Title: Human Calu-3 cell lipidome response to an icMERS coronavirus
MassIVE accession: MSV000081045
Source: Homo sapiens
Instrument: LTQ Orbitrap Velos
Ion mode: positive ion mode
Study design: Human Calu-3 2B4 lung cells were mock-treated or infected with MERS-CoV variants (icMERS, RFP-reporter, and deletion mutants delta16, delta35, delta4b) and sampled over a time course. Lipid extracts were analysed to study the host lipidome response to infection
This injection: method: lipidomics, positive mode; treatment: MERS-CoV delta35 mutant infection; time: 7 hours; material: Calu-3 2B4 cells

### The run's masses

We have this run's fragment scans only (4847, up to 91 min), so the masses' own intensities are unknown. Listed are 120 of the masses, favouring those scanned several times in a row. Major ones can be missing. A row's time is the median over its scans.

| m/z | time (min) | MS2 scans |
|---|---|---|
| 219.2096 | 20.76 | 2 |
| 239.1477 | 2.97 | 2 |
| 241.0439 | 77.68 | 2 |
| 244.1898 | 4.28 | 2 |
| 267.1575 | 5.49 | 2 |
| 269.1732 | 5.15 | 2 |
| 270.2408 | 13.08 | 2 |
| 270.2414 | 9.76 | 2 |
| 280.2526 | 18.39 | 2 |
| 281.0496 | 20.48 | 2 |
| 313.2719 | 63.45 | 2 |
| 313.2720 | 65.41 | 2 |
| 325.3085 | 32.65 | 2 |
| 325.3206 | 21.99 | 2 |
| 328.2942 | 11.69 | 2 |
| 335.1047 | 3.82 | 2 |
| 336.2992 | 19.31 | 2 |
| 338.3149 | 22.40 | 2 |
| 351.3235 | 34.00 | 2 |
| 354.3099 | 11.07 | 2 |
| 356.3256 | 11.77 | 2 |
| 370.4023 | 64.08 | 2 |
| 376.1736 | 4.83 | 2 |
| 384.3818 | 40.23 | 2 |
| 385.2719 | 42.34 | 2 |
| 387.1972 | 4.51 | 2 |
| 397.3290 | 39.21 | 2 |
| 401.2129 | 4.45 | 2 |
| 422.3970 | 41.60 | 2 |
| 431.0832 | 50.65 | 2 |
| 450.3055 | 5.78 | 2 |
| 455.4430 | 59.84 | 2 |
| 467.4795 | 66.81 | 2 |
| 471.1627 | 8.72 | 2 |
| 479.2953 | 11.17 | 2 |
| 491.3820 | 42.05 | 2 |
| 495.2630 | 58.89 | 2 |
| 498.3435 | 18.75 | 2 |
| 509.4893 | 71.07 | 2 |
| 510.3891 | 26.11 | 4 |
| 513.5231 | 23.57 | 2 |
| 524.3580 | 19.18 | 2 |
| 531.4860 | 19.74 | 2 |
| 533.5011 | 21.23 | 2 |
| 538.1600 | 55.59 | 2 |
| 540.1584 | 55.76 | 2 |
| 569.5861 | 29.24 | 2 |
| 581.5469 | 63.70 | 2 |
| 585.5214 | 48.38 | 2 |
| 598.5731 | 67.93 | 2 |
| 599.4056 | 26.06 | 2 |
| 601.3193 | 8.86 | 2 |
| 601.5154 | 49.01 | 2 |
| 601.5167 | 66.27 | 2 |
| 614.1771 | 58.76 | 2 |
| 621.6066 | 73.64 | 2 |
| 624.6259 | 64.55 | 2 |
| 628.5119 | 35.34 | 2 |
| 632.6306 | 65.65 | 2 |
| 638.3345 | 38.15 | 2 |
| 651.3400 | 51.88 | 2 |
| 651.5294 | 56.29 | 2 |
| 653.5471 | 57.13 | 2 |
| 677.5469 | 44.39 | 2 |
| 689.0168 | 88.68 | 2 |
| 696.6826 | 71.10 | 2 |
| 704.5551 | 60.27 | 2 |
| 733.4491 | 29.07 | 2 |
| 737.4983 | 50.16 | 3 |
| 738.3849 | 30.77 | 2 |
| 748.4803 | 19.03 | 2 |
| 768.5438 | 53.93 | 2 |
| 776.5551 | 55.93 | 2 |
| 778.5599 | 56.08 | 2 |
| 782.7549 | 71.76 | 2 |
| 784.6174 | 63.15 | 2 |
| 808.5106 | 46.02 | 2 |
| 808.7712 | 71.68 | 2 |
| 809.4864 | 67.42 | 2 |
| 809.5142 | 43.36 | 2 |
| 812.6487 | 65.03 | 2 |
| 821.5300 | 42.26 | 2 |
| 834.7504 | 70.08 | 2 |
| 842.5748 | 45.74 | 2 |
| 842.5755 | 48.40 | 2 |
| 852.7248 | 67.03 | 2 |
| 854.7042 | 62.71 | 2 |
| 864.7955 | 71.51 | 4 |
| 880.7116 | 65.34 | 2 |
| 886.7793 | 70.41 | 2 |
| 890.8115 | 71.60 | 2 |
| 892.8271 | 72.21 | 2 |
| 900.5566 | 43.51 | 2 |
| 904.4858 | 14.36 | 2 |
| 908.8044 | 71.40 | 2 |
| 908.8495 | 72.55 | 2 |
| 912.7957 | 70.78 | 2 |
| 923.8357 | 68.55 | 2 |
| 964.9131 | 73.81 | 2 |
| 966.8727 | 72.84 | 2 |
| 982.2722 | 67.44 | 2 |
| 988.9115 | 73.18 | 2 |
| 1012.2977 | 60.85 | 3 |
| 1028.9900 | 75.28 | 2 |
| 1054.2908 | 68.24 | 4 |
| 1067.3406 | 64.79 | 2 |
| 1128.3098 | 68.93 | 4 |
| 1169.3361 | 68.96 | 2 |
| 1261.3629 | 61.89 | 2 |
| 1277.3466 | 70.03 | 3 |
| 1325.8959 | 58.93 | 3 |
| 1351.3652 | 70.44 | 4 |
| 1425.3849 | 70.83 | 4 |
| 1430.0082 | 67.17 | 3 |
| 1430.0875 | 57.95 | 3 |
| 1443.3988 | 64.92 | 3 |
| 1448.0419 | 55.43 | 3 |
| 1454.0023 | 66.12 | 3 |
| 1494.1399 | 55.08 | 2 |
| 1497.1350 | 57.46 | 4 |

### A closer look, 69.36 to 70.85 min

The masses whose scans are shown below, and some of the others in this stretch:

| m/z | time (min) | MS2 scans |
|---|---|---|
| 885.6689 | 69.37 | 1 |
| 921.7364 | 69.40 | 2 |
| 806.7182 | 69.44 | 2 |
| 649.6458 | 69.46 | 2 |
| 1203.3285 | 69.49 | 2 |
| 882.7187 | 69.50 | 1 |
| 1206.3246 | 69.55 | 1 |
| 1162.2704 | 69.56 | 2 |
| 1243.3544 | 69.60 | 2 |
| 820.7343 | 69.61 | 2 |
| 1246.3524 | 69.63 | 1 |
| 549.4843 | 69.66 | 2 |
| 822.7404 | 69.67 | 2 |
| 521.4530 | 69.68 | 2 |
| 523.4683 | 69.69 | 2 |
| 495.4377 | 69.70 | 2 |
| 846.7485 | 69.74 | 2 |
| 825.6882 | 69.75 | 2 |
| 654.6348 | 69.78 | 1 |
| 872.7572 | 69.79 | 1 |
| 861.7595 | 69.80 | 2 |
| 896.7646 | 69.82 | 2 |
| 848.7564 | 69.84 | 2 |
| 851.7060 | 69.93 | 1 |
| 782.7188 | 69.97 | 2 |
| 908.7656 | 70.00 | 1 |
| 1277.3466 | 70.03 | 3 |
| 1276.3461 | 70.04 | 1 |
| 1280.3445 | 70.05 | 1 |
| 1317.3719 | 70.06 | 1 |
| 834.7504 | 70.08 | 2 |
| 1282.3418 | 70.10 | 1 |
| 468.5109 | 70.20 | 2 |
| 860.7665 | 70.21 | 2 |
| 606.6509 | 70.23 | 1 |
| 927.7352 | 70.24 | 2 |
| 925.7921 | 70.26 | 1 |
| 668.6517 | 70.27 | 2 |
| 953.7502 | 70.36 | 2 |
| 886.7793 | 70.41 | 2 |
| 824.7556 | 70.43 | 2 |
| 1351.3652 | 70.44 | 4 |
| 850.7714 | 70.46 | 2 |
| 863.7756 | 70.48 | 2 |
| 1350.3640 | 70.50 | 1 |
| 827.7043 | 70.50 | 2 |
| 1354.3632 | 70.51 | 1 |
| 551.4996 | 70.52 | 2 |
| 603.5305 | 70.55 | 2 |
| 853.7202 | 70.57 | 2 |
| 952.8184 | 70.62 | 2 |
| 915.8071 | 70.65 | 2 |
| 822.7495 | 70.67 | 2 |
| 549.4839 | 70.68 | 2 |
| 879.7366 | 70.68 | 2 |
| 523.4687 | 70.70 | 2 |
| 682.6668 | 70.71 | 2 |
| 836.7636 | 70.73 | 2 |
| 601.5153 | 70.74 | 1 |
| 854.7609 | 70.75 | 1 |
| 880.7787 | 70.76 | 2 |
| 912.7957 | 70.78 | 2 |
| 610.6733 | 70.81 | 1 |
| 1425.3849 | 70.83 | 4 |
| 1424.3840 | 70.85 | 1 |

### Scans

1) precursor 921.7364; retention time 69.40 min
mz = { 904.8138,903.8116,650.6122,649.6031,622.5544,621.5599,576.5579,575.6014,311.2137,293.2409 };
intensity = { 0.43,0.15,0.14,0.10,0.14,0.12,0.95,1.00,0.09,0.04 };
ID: Tentative composition C54H102N2O7P+. Another ion of the same compound would help confirm this. (p = 0.61)

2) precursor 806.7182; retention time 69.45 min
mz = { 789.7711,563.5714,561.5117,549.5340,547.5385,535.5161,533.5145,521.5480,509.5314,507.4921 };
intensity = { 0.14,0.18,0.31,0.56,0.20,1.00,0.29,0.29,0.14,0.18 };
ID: Tentative composition C50H96NO6+.

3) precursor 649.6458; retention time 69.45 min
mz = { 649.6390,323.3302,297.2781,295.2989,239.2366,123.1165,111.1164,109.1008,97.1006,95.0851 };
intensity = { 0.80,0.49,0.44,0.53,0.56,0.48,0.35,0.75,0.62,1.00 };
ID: Tentative formulas, best first: C43H85O3+ 0.89. Top candidate: [M+H]+ of C43H84O3. If C43H85O3+: assigned ions: 323.3302 C22H43O+, 297.2781 C19H37O2+, 295.2989 C20H39O+, 239.2366 C16H31O+, 123.1165 C9H15+, 111.1164 C8H15+, 109.1008 C8H13+, 97.1006 C7H13+, 95.0851 C7H11+.

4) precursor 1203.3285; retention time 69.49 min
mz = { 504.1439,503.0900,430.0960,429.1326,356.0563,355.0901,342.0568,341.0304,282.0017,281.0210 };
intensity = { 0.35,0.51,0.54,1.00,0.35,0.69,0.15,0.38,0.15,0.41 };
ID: Likely siloxane background ion. This scan alone may not settle the call. (p = 0.93)

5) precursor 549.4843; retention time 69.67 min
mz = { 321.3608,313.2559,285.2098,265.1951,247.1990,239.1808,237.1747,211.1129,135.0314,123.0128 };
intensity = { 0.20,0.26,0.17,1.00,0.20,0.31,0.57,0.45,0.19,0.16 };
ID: Composition C35H65O4+; not identified further. This scan alone may not settle the call.

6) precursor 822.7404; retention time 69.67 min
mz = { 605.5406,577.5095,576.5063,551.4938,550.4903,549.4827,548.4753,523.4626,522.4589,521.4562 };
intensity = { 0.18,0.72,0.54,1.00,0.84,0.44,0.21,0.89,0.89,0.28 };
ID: Tentative composition C51H98NO6+. The selected precursor is its M+2 isotope peak.

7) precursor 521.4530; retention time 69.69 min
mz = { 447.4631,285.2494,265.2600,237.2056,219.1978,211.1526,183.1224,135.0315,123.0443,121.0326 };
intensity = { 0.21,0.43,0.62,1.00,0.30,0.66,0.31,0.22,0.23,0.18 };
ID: Composition C33H61O4+; not identified further. This scan alone may not settle the call. Some main peaks are unassigned, so the spectrum may be mixed.

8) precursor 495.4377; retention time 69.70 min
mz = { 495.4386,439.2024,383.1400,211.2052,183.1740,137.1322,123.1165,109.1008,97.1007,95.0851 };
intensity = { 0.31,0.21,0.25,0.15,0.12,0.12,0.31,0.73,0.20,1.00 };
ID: Tentative composition C31H59O4+.
Peaks:
m/z 95.0851 C7H11+
m/z 97.1007 C7H13+
m/z 109.1008 C8H13+
m/z 123.1165 C9H15+
m/z 137.1322 C10H17+
m/z 183.1740 C12H23O+
m/z 211.2052 C14H27O+
m/z 495.4386 C31H59O4+ precursor

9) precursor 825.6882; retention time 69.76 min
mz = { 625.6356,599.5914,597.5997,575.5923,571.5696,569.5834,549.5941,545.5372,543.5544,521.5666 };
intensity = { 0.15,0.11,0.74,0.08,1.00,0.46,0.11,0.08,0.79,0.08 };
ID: Composition C51H94NaO6+; not identified further. This scan alone may not settle the call.

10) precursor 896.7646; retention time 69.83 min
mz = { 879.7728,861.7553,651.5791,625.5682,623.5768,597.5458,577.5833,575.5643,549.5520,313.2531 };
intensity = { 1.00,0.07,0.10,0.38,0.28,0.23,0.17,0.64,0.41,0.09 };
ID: Tentative composition C57H102NO6+.

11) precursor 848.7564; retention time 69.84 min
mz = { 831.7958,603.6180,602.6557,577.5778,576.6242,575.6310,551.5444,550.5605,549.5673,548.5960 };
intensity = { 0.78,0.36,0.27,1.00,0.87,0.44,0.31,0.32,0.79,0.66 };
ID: Composition C53H100NO6+; not identified further. The selected precursor is its M+2 isotope peak.

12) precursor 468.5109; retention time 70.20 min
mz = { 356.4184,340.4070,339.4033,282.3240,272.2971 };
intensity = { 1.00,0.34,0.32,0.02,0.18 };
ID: Composition C31H66NO+; not identified further. This scan alone may not settle the call. Some main peaks are unassigned, so the spectrum may be mixed.

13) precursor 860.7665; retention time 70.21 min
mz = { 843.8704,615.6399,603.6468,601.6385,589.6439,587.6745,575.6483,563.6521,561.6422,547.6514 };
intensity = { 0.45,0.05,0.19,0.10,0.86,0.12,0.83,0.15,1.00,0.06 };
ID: Tentative composition C54H102NO6+.

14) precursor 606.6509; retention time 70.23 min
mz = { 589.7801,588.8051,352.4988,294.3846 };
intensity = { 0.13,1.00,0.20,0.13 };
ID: Likely inorganic or metal-containing ion. This scan alone may not settle the call. (p = 0.78)

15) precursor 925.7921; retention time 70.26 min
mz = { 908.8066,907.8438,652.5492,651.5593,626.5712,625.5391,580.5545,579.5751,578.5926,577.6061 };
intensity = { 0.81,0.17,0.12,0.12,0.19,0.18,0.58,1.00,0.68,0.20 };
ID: Tentative composition C58H105N2O6+. Another ion of the same compound would help confirm this. (p = 0.74).
Peaks:
m/z 579.5751 C41H73N+•
m/z 625.5391 C38H73O6+
m/z 626.5712 C38H76NO5+
m/z 651.5593 C43H73NO3+•
m/z 652.5492 C39H74NO6+

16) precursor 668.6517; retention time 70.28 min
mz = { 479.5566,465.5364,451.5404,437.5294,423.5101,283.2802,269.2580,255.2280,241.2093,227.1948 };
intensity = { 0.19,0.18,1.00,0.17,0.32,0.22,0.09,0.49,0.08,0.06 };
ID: Tentative composition C42H86NO4+.

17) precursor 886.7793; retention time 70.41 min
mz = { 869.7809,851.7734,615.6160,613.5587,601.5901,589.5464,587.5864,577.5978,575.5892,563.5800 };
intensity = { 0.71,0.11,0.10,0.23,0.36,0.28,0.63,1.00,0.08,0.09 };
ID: Tentative composition C56H104NO6+.

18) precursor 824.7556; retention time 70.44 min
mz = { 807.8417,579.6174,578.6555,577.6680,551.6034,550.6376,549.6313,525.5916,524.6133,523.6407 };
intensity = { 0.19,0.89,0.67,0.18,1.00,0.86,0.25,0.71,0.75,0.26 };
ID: Tentative composition C51H100NO6+. The selected precursor is its M+2 isotope peak.

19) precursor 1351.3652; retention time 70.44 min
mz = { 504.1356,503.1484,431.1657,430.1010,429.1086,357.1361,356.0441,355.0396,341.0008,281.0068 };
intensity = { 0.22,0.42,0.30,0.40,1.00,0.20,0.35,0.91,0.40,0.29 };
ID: Likely siloxane background ion. This scan alone may not settle the call. (p = 0.93)

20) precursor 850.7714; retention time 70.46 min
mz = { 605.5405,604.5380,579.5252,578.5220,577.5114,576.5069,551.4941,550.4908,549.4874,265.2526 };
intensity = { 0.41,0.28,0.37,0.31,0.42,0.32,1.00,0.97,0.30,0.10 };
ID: Tentative composition C53H102NO6+. The selected precursor is its M+2 isotope peak.

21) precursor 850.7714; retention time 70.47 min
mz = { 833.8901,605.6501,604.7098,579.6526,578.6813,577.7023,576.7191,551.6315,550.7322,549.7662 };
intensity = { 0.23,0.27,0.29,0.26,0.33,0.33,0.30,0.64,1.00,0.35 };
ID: Tentative composition C53H102NO6+. The selected precursor is its M+2 isotope peak.

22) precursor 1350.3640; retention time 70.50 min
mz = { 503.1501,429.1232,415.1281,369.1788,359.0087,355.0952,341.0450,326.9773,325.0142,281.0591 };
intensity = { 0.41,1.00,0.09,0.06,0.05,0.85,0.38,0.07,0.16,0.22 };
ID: Likely siloxane background ion. This scan alone may not settle the call. (p = 0.93)

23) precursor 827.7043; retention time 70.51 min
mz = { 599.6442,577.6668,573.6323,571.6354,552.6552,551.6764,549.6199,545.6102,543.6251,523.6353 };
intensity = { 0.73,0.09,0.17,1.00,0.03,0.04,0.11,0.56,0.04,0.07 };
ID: Composition C51H96NaO6+; not identified further. This scan alone may not settle the call.

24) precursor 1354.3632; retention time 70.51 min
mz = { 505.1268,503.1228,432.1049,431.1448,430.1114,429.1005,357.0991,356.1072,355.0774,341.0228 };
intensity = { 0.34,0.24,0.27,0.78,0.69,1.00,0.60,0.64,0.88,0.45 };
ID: Likely siloxane background ion. This scan alone may not settle the call. (p = 0.93)

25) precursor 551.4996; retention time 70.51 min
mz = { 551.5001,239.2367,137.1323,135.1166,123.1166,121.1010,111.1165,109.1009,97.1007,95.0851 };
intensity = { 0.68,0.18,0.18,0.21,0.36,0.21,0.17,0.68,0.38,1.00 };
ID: Tentative composition C35H67O4+. (p = 0.90). Likely class: Glycerolipids. This scan alone may not settle the call.
Peaks:
m/z 95.0851 C7H11+
m/z 97.1007 C7H13+
m/z 109.1009 C8H13+
m/z 111.1165 C8H15+
m/z 121.1010 C9H13+
m/z 123.1166 C9H15+
m/z 135.1166 C10H15+
m/z 137.1323 C10H17+
m/z 239.2367 C16H31O+
m/z 551.5001 C35H67O4+ precursor

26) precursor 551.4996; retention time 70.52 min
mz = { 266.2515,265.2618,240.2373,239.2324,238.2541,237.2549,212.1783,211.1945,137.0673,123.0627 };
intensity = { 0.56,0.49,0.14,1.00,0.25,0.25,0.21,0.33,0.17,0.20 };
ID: Composition C35H67O4+; not identified further. This scan alone may not settle the call.

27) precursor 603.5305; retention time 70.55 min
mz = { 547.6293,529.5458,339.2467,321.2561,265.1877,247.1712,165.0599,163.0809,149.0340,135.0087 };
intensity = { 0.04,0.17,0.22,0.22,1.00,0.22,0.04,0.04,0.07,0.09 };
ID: Composition C39H71O4+; not identified further. This scan alone may not settle the call.

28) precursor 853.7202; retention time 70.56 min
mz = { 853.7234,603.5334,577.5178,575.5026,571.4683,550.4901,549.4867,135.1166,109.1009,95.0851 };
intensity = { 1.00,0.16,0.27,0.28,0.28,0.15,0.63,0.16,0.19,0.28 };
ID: Tentative composition C53H98NaO6+.
Peaks:
m/z 95.0851 C7H11+
m/z 109.1009 C8H13+
m/z 135.1166 C10H15+
m/z 571.4683 C35H64NaO4+
m/z 853.7234 C53H98NaO6+ precursor

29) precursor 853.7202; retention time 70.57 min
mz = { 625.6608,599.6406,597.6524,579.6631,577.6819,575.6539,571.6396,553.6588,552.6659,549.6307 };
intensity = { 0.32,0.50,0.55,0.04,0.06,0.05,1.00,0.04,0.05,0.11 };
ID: Composition C53H98NaO6+; not identified further. This scan alone may not settle the call.

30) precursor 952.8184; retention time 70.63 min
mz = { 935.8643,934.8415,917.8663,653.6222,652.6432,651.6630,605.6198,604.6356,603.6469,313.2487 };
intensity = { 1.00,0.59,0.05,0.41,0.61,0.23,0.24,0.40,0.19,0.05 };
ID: Tentative composition C61H108NO6+. The selected precursor is its M+2 isotope peak.

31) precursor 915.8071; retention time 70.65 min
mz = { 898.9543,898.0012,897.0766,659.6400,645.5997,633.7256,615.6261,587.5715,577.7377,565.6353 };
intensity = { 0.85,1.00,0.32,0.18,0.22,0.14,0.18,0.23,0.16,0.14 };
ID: Tentative composition C57H107N2O6+. Another ion of the same compound would help confirm this.

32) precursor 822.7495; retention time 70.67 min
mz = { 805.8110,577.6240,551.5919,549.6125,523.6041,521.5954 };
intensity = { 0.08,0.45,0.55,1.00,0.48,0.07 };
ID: Tentative composition C51H100NO6+. This scan alone may not settle the call.

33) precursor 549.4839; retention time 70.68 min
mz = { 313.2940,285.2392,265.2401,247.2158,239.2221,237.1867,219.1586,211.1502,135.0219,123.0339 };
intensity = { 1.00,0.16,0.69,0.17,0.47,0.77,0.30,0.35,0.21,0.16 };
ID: Composition C35H65O4+; not identified further. This scan alone may not settle the call.

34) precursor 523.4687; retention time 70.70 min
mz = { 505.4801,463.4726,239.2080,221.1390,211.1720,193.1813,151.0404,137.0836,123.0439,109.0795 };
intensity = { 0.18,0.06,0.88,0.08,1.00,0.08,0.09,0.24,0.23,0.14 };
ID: Composition C33H63O4+; not identified further. This scan alone may not settle the call.

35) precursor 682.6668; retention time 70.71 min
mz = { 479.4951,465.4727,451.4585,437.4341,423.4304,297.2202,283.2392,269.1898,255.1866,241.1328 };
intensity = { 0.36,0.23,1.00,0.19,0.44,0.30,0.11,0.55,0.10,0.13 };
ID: Tentative composition C43H88NO4+. This scan alone may not settle the call.

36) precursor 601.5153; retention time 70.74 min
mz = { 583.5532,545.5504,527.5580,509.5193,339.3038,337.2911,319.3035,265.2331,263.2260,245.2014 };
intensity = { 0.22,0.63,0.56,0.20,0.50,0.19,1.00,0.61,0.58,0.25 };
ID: Tentative composition C39H69O4+. Some main peaks are unassigned, so the spectrum may be mixed.

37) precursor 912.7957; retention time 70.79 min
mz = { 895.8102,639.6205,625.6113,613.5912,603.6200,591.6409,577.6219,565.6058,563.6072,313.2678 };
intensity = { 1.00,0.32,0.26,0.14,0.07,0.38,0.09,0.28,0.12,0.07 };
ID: Tentative composition C58H106NO6+. This scan alone may not settle the call.

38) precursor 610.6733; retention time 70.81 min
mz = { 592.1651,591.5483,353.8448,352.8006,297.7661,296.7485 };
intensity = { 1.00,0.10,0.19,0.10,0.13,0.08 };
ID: Likely inorganic or metal-containing ion. (p = 0.65)

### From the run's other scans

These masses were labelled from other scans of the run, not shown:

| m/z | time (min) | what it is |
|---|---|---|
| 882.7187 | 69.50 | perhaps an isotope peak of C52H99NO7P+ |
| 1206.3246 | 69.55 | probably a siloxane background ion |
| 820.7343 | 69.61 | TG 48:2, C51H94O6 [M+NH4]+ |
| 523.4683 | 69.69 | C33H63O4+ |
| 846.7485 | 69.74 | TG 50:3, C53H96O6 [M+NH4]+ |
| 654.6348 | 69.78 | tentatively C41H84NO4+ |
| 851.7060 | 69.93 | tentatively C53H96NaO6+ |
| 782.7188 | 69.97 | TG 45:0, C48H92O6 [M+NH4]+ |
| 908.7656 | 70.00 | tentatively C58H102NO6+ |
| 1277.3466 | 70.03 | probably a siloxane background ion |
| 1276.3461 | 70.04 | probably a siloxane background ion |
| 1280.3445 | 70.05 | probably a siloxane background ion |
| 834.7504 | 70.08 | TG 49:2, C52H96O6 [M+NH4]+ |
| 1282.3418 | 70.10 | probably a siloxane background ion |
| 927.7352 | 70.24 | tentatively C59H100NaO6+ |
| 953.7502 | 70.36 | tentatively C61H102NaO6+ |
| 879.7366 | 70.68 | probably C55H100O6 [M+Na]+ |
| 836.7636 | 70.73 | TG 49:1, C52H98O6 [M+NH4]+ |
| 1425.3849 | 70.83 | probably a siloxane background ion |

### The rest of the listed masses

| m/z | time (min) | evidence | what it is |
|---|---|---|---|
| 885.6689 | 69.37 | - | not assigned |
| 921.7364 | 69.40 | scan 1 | tentatively C54H102N2O7P+ |
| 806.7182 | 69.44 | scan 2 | tentatively C50H96NO6+ |
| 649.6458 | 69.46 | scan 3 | not assigned |
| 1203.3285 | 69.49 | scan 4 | probably a siloxane background ion |
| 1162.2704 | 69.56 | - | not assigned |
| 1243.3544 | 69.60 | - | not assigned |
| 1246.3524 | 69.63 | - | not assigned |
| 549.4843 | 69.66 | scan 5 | probably C35H65O4+ |
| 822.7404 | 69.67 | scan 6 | perhaps an isotope peak of C51H98NO6+ |
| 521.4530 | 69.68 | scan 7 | probably C33H61O4+ (the spectrum may be mixed) |
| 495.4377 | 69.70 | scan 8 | tentatively C31H59O4+ |
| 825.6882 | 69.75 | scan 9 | probably C51H94NaO6+ |
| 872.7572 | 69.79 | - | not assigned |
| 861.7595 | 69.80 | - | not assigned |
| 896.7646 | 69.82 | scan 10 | tentatively C57H102NO6+ |
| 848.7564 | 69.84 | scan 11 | perhaps an isotope peak of C53H100NO6+ |
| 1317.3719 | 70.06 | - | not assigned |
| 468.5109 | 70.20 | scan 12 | probably C31H66NO+ (the spectrum may be mixed) |
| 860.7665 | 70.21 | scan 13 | tentatively C54H102NO6+ |
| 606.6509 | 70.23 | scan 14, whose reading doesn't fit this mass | not assigned |
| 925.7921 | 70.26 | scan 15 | tentatively C58H105N2O6+ |
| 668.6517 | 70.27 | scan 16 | tentatively C42H86NO4+ |
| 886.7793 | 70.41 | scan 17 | tentatively C56H104NO6+ |
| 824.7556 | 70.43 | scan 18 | perhaps an isotope peak of C51H100NO6+ |
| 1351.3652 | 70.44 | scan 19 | probably a siloxane background ion |
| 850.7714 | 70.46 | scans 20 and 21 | perhaps an isotope peak of C53H102NO6+ |
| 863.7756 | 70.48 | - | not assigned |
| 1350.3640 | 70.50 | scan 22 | probably a siloxane background ion |
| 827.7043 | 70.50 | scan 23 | probably C51H96NaO6+ |
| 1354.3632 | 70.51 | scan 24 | probably a siloxane background ion |
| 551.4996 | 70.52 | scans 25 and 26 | tentatively C35H67O4+ |
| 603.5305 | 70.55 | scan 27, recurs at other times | probably C39H71O4+ (perhaps background, or a peak's tail) |
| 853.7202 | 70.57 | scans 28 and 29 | tentatively C53H98NaO6+ |
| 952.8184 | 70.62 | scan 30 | perhaps an isotope peak of C61H108NO6+ |
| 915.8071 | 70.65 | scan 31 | tentatively C57H107N2O6+ |
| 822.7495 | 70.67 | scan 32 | tentatively C51H100NO6+ |
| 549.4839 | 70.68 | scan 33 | probably C35H65O4+ |
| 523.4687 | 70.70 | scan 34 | probably C33H63O4+ |
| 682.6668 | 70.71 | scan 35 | tentatively C43H88NO4+ |
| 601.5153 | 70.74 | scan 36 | tentatively C39H69O4+ (the spectrum may be mixed) |
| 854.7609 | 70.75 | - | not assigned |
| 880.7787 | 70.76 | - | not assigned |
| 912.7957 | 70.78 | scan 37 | tentatively C58H106NO6+ |
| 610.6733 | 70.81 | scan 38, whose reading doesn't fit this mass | not assigned |
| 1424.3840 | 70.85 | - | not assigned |